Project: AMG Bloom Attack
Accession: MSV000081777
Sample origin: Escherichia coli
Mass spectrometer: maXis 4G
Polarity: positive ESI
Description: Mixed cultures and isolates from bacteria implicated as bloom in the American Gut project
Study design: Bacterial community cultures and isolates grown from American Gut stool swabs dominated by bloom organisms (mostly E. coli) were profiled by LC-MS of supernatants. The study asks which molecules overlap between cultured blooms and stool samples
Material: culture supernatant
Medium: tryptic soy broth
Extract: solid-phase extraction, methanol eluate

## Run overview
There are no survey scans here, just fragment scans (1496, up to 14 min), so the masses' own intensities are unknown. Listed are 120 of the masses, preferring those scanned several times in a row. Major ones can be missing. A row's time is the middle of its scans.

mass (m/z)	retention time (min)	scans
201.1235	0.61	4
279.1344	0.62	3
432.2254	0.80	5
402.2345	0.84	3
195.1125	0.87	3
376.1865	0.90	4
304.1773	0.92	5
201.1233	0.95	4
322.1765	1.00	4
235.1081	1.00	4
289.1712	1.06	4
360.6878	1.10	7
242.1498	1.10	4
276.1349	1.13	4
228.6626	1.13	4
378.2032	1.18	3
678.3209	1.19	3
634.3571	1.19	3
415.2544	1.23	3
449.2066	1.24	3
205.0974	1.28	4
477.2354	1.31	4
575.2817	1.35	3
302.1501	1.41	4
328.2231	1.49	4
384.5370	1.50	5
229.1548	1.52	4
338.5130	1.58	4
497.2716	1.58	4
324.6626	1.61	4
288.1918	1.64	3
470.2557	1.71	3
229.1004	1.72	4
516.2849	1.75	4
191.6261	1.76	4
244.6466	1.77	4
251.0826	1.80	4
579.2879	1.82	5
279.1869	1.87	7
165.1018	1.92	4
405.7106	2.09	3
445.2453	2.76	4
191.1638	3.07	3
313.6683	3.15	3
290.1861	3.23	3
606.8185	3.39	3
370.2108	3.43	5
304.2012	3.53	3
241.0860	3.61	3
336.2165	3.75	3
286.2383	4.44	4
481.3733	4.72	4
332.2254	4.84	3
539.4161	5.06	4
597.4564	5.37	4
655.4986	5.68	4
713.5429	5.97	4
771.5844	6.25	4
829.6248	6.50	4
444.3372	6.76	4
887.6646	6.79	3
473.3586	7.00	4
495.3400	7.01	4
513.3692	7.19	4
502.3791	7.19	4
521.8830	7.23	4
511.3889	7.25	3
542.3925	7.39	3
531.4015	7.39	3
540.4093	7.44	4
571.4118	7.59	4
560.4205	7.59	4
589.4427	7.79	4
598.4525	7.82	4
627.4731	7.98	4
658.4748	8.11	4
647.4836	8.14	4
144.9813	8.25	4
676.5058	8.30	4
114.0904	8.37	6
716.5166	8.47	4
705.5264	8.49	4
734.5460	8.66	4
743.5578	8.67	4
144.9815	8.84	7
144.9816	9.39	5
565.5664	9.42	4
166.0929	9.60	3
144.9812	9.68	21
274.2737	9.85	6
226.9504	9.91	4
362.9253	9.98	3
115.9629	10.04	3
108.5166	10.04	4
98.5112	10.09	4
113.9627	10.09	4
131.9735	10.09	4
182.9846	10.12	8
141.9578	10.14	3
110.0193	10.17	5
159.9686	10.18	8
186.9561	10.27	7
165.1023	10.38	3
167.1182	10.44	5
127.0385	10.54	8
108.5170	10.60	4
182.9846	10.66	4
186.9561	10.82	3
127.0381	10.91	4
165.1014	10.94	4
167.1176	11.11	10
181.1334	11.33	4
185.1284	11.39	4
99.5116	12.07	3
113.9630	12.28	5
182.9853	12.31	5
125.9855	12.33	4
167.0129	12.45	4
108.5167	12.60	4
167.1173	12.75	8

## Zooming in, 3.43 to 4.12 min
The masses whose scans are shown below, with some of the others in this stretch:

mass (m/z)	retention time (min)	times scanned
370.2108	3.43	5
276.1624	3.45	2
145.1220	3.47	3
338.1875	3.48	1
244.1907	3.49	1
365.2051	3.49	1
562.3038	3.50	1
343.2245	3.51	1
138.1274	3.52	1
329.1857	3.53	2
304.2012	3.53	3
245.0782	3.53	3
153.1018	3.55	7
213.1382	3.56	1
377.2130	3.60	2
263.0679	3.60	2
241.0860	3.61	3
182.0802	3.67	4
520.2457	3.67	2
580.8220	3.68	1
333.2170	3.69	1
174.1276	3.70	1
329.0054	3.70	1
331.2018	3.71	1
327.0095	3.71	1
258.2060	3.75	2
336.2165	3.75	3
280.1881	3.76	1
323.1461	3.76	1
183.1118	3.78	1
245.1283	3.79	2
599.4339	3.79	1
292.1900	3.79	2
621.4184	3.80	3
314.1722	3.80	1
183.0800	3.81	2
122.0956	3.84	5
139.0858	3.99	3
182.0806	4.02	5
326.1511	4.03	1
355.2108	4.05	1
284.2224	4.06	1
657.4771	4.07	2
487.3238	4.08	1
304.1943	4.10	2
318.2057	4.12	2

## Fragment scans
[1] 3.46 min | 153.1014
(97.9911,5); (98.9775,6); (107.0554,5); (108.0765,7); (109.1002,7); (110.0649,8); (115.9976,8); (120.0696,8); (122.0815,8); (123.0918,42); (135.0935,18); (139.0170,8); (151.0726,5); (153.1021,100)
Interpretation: Ion formula C8H13N2O+; adduct and structure open. This scan alone may not settle the call.

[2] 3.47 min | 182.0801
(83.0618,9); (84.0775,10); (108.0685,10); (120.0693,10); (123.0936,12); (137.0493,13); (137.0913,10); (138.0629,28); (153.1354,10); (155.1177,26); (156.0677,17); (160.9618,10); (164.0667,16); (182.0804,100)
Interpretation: Tentative composition C9H12NO3+. This scan alone may not settle the call.

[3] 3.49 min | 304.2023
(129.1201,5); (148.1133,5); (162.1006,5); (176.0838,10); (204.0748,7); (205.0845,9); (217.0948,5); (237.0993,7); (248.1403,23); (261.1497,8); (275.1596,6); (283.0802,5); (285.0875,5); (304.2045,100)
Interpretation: Formula: undetermined. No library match.

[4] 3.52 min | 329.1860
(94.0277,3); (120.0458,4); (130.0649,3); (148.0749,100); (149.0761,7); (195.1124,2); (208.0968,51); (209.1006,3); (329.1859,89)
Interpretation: Tentative composition C19H25N2O3+. Estimated probability 0.67.

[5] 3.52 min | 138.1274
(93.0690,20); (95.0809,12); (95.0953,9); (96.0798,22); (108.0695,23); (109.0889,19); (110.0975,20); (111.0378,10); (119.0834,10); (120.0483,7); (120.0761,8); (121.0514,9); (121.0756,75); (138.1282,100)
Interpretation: Precursor loses C3H6 to 96.0798, C2H7N to 93.0690. C9H16N+; most likely C9H15N as [M+H]+. No structure assigned.

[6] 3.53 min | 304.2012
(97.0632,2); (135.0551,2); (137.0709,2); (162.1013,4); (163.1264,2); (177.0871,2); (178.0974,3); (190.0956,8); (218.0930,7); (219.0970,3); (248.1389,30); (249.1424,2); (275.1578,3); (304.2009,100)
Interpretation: C17H26N3O2+; most likely C17H25N3O2 as [M+H]+. No structure assigned. Estimated probability 0.83.

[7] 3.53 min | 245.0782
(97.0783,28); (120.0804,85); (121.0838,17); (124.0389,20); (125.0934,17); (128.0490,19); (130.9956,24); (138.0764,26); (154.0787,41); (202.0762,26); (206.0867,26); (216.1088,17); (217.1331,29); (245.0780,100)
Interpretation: By mass alone: 128.0490 C9H6N+. Formula: undetermined. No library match.

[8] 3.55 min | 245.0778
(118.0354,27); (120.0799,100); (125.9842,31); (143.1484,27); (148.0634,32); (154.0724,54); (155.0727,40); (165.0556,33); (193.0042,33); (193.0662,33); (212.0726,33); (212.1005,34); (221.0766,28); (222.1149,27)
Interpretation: Formula: undetermined. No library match.

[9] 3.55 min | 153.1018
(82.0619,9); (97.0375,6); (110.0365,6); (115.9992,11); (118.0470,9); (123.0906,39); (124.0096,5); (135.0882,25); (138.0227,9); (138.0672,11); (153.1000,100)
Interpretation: Precursor loses CH2O to 123.0906, C4H8 to 97.0375. C8H13N2O+; most likely C8H12N2O as [M+H]+. No structure assigned.

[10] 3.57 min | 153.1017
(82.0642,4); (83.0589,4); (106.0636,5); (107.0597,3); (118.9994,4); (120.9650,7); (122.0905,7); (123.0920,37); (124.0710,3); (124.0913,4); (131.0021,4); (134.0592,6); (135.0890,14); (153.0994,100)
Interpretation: By mass alone: 123.0920 C7H11N2+, 107.0597 C6H7N2+, 82.0642 C5H8N+. Formula: undetermined. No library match.

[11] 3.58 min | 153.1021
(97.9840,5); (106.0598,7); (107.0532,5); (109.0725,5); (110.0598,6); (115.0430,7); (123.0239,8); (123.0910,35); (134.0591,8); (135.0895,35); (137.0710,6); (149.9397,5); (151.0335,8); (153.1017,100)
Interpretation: Precursor loses CH2O to 123.0910. C8H13N2O+; most likely C8H12N2O as [M+H]+. No structure assigned.

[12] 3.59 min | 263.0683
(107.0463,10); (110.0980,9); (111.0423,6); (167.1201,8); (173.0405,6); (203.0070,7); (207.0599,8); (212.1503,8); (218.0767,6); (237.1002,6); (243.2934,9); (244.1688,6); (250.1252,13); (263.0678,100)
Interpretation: Ion formula C15H12NaO3+; adduct and structure open. This ion alone may not settle the call.

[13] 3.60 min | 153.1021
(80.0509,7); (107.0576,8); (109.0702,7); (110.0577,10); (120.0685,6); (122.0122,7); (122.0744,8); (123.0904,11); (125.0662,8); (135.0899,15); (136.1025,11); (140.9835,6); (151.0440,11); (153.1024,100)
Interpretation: Precursor loses H2O to 135.0899, CH2O to 123.0904. Peaks explained: 135.0899 C8H11N2+, 123.0904 C7H11N2+. C8H13N2O+; most likely C8H12N2O as [M+H]+. No structure assigned.

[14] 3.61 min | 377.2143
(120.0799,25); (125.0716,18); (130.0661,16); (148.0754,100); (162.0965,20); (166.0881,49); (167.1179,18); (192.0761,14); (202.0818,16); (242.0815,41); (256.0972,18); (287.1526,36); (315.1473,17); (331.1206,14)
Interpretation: By mass alone: 167.1179 C9H15N2O+, 120.0799 C8H10N+. Commonly read as 120.0799 (phenylalanine immonium), though other structures fit. Formula: undetermined. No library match.

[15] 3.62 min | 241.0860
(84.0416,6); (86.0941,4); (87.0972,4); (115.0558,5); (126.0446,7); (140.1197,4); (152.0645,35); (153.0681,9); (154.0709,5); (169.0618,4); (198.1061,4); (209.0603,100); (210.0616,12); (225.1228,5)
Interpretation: Tentative composition C15H13O3+. This scan alone may not settle the call.

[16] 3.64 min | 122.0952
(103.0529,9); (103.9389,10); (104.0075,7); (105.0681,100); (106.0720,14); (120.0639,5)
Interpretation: Precursor loses NH3 to 105.0681. Formula: undetermined. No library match.

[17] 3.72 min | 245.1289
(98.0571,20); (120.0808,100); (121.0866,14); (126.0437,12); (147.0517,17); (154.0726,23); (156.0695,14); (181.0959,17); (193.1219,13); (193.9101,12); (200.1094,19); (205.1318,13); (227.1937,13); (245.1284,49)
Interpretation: Fragment formulas: 181.0959 C9H13N2O2+, 120.0808 C8H10N+. Tentatively cyclo(L-Phe-D-Pro), O=C1NC(Cc2ccccc2)C(=O)N2CCCC12 or a related isomer (C14H16N2O2, [M+H]+).

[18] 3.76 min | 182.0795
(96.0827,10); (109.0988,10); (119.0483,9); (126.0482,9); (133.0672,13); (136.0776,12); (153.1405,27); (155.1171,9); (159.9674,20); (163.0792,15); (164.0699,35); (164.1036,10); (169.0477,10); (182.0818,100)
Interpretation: Formula: undetermined. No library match.

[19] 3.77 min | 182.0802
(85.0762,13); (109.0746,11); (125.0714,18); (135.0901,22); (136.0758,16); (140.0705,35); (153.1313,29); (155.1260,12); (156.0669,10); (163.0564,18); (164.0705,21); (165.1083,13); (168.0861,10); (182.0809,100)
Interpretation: Tentative composition C9H12NO3+. This scan alone may not settle the call.

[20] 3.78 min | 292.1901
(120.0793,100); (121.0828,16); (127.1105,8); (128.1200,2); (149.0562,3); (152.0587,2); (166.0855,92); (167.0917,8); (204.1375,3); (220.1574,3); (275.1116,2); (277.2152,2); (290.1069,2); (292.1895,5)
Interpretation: C17H26NO3+; most likely C17H25NO3 as [M+H]+. No structure assigned. This scan alone may not settle the call. Estimated probability 0.77.
Candidates for C17H25NO3 [M+H]+, with the chance of each: 15% Phe-C8:0, CCCCCCCC(=O)NC(Cc1ccccc1)C(=O)O | 3% CC(C)CCCCC(=O)NC(Cc1ccccc1)C(=O)O (in silico) | 82% something else

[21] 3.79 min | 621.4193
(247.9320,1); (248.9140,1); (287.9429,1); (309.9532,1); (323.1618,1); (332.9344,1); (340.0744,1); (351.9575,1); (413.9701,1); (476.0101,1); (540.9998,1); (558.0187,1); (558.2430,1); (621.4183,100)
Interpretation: Tentative composition C30H62NaO11+. This ion alone may not settle the call.

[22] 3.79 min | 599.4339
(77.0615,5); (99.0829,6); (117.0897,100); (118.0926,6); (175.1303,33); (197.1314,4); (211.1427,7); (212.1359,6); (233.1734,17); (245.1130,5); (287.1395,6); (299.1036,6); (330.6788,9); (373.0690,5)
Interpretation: Tentatively PPG (10), CC(O)COC(C)COC(C)COC(C)COC(C)COC(C)COC(C)COC(C)COC(C)COC(C)CO (C30H62O11, [M+H]+). Estimated probability 0.60.
Candidates for C30H62O11 [M+H]+, with the chance of each: 60% PPG (10), CC(O)COC(C)COC(C)COC(C)COC(C)COC(C)COC(C)COC(C)COC(C)COC(C)CO | 17% CC(O)COC(C)COC(C)COC(C)COC(C)COCC(C)OCC(C)OCC(C)OCC(C)OCC(C)O | 23% something else

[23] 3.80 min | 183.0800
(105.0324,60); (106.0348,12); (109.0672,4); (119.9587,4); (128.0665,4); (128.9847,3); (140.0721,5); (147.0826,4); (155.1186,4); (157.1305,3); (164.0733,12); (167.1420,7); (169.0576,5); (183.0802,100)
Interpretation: Precursor loses C6H6 to 105.0324. Tentatively Benzophenone, O=C(c1ccccc1)c1ccccc1 (C13H10O, [M+H]+). Estimated probability 0.60.
Candidates for C13H10O [M+H]+, with the chance of each: 60% Benzophenone, O=C(c1ccccc1)c1ccccc1 | 40% something else

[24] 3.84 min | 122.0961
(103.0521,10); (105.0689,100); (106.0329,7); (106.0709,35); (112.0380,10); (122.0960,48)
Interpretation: Precursor loses NH3 to 105.0689. Ion formula C8H12N+; adduct and structure open. This scan alone may not settle the call. Estimated probability 0.98.

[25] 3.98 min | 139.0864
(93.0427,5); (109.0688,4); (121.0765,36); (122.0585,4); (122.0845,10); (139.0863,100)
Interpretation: Tentative composition C7H11N2O+. This scan alone may not settle the call.

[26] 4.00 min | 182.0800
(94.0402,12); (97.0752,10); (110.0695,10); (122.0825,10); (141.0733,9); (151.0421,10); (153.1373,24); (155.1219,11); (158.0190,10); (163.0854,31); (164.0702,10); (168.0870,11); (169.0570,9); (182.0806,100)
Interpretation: Tentative composition C9H12NO3+. This scan alone may not settle the call.

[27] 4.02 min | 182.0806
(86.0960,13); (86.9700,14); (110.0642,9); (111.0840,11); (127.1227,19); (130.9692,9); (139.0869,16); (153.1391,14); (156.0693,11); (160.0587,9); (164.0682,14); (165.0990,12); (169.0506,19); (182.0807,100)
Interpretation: Precursor loses H2O to 164.0682. Tentative composition C9H12NO3+. This scan alone may not settle the call.

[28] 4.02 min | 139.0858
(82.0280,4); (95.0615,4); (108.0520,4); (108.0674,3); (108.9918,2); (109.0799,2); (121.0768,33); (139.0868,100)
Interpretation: Ion formula C7H11N2O+; adduct and structure open. This scan alone may not settle the call.

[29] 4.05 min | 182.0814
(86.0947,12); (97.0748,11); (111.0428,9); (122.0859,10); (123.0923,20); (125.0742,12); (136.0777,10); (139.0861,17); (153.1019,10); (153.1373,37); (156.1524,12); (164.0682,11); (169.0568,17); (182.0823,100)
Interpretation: Formula: undetermined. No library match.

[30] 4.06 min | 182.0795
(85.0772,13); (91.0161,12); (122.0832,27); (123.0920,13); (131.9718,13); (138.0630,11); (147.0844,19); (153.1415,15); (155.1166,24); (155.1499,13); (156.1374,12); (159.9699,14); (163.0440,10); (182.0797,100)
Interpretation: Precursor loses C3H9NO2 to 91.0161. Formula: undetermined. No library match.

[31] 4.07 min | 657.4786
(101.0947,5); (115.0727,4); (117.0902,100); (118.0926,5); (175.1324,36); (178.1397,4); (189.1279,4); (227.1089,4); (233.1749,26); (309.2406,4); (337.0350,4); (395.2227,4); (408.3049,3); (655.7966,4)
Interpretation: Peaks explained: 233.1749 C12H25O4+, 175.1324 C9H19O3+, 117.0902 C6H13O2+. [M+H]+ of C33H68O12, probably PPG (11), CC(O)COC(C)COC(C)COC(C)COC(C)COC(C)COC(C)COC(C)COC(C)COC(C)COC(C)CO. Estimated probability 0.83. Class: Organooxygen compounds.
Candidates for C33H68O12 [M+H]+, with the chance of each: 83% PPG (11), CC(O)COC(C)COC(C)COC(C)COC(C)COC(C)COC(C)COC(C)COC(C)COC(C)COC(C)CO | 17% something else

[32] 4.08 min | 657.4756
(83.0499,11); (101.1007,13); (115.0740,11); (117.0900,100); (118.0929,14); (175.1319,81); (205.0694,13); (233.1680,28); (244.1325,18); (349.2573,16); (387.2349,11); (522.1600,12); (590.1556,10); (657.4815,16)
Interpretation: [M+H]+ of C33H68O12, probably PPG (11), CC(O)COC(C)COC(C)COC(C)COC(C)COC(C)COC(C)COC(C)COC(C)COC(C)COC(C)CO. Estimated probability 0.83.
Candidates for C33H68O12 [M+H]+, with the chance of each: 83% PPG (11), CC(O)COC(C)COC(C)COC(C)COC(C)COC(C)COC(C)COC(C)COC(C)COC(C)COC(C)CO | 17% something else

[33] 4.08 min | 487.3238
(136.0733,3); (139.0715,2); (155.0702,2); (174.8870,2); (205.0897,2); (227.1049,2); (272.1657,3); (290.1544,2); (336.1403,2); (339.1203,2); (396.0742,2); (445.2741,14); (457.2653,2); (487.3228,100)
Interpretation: Precursor loses C3H6 to 445.2741. Assigned product ions: 445.2741 C21H42NaO8+, 155.0702 C8H11O3+, 139.0715 C6H12NaO2+. Tentative composition C24H48NaO8+.

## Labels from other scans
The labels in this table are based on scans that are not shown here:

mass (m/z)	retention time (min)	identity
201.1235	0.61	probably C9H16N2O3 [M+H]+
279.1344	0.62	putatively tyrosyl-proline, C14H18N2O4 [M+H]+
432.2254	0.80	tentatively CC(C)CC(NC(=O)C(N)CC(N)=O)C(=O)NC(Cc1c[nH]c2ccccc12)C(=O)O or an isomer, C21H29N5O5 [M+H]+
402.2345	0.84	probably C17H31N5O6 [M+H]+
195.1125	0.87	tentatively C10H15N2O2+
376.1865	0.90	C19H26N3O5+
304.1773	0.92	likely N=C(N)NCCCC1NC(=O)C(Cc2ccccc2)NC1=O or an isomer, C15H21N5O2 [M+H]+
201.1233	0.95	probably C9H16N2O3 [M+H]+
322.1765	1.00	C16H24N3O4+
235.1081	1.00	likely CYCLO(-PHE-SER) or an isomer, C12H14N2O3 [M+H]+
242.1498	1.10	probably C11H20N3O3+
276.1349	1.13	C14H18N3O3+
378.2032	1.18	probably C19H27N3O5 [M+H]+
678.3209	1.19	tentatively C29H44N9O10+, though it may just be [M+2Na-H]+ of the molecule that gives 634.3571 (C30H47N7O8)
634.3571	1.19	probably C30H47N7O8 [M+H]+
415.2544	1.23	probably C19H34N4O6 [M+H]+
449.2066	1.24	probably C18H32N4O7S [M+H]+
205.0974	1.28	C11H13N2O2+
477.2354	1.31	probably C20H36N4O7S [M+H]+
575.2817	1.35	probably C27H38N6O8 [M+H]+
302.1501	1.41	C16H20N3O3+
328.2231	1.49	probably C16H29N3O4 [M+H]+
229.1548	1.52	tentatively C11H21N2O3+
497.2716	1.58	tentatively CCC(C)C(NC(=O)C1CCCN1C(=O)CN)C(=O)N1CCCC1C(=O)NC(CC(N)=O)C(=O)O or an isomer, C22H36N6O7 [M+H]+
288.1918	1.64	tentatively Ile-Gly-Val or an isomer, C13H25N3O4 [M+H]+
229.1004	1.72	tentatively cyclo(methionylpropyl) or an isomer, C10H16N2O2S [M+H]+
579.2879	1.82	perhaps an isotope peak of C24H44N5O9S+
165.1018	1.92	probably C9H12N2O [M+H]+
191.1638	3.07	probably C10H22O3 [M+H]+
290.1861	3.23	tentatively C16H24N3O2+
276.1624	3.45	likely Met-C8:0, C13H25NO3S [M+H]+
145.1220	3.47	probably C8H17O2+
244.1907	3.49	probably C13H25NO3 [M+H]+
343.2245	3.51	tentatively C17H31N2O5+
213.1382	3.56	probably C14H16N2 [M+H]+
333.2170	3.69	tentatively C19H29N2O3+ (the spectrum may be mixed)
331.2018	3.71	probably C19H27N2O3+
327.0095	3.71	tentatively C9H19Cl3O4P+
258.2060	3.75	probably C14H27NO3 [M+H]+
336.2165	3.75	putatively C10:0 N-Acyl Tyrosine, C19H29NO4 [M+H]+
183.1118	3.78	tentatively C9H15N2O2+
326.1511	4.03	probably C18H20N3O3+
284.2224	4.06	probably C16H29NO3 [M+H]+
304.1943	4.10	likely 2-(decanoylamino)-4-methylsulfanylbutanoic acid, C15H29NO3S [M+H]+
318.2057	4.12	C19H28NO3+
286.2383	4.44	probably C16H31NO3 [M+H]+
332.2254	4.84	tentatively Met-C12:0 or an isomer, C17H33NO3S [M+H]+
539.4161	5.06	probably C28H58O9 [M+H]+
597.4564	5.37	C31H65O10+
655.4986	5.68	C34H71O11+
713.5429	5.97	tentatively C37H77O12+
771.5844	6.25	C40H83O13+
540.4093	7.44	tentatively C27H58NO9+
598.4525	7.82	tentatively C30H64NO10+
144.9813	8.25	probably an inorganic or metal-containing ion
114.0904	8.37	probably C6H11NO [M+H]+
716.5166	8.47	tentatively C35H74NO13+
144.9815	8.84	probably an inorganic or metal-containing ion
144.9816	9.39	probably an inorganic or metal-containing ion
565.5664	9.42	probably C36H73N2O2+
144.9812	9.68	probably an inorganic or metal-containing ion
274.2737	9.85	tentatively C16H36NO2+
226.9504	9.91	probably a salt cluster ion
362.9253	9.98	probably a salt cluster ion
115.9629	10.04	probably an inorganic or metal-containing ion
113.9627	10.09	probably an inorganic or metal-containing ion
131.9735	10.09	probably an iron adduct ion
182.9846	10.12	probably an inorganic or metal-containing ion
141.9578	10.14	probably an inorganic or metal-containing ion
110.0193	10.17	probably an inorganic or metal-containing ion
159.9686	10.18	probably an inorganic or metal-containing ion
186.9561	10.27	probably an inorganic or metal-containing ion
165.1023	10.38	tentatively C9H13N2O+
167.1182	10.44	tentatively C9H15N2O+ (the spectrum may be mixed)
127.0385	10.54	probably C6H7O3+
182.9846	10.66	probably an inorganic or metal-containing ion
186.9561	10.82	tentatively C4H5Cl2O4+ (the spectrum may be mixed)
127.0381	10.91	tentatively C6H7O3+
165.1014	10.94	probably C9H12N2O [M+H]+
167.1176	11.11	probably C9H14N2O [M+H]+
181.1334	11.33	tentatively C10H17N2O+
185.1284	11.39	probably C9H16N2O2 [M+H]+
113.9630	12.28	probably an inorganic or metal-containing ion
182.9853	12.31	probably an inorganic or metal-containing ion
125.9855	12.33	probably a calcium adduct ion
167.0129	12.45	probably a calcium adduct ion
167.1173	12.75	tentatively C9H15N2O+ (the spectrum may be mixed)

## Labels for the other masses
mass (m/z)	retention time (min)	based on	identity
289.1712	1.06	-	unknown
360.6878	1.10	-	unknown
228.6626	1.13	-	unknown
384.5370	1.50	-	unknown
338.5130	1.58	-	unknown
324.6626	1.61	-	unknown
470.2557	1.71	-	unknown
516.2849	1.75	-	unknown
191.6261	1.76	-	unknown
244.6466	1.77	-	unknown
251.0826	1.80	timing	probably [M+Na]+ of the molecule that gives 229.1004 (tentatively cyclo(methionylpropyl) or an isomer)
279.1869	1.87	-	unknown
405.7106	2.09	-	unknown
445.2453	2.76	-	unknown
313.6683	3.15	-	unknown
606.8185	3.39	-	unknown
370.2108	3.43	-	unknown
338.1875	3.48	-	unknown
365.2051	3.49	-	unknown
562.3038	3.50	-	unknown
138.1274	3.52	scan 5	probably C9H15N [M+H]+
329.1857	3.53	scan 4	tentatively C19H25N2O3+
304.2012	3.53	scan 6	probably C17H25N3O2 [M+H]+
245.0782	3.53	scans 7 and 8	unknown
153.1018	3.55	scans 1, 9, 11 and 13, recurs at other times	probably C8H12N2O [M+H]+ (perhaps background, or a peak's tail)
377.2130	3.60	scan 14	unknown
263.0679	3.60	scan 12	probably C15H12NaO3+
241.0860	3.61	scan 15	tentatively C15H13O3+
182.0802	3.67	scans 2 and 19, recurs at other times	tentatively C9H12NO3+ (perhaps background, or a peak's tail)
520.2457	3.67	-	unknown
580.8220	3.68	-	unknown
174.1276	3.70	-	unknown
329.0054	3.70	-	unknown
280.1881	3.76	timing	probably [M+Na]+ of the molecule that gives 258.2060 (C14H27NO3)
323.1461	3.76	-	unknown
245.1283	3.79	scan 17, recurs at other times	tentatively cyclo(L-Phe-D-Pro) or an isomer, C14H16N2O2 [M+H]+ (perhaps background, or a peak's tail)
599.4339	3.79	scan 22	tentatively PPG (10), C30H62O11 [M+H]+, usually a lab contaminant
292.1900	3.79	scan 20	probably C17H25NO3 [M+H]+
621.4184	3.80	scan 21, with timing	probably [M+Na]+ of the molecule that gives 599.4339 (tentatively PPG (10)), usually a lab contaminant
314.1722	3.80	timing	probably [M+Na]+ of the molecule that gives 292.1900 (C17H25NO3)
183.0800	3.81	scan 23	tentatively Benzophenone, C13H10O [M+H]+, usually a lab contaminant
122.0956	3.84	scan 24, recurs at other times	probably C8H12N+ (perhaps background, or a peak's tail)
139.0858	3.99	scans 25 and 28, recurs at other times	tentatively C7H11N2O+ (perhaps background, or a peak's tail)
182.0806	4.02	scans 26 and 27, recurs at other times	tentatively C9H12NO3+ (perhaps background, or a peak's tail)
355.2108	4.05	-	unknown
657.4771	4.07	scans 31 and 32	likely PPG (11), C33H68O12 [M+H]+, usually a lab contaminant
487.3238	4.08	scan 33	tentatively C24H48NaO8+
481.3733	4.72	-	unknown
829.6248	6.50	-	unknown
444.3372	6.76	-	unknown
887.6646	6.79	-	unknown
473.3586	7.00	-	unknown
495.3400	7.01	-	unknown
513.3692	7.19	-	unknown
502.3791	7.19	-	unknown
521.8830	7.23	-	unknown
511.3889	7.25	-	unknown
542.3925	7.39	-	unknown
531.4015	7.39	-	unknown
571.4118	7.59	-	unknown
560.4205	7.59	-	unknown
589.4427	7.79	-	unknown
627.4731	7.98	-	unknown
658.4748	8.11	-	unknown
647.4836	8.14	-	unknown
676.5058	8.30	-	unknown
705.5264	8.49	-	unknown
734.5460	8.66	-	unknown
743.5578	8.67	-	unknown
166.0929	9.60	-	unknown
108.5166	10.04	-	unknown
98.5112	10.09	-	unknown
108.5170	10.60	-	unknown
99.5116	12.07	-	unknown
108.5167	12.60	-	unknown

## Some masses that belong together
- At 1.72 min, 2 masses probably come from one molecule, tentatively cyclo(methionylpropyl) or an isomer (C10H16N2O2S): 229.1004 [M+H]+ and 251.0826 [M+Na]+.
- At 3.75 min, 2 masses probably come from one molecule, C14H27NO3: 258.2060 [M+H]+ and 280.1881 [M+Na]+.
- At 3.79 min, 2 masses probably come from one molecule, tentatively PPG (10) (C30H62O11), usually a lab contaminant: 599.4339 [M+H]+ and 621.4184 [M+Na]+.
- At 3.79 min, 2 masses probably come from one molecule, C17H25NO3: 292.1900 [M+H]+ and 314.1722 [M+Na]+.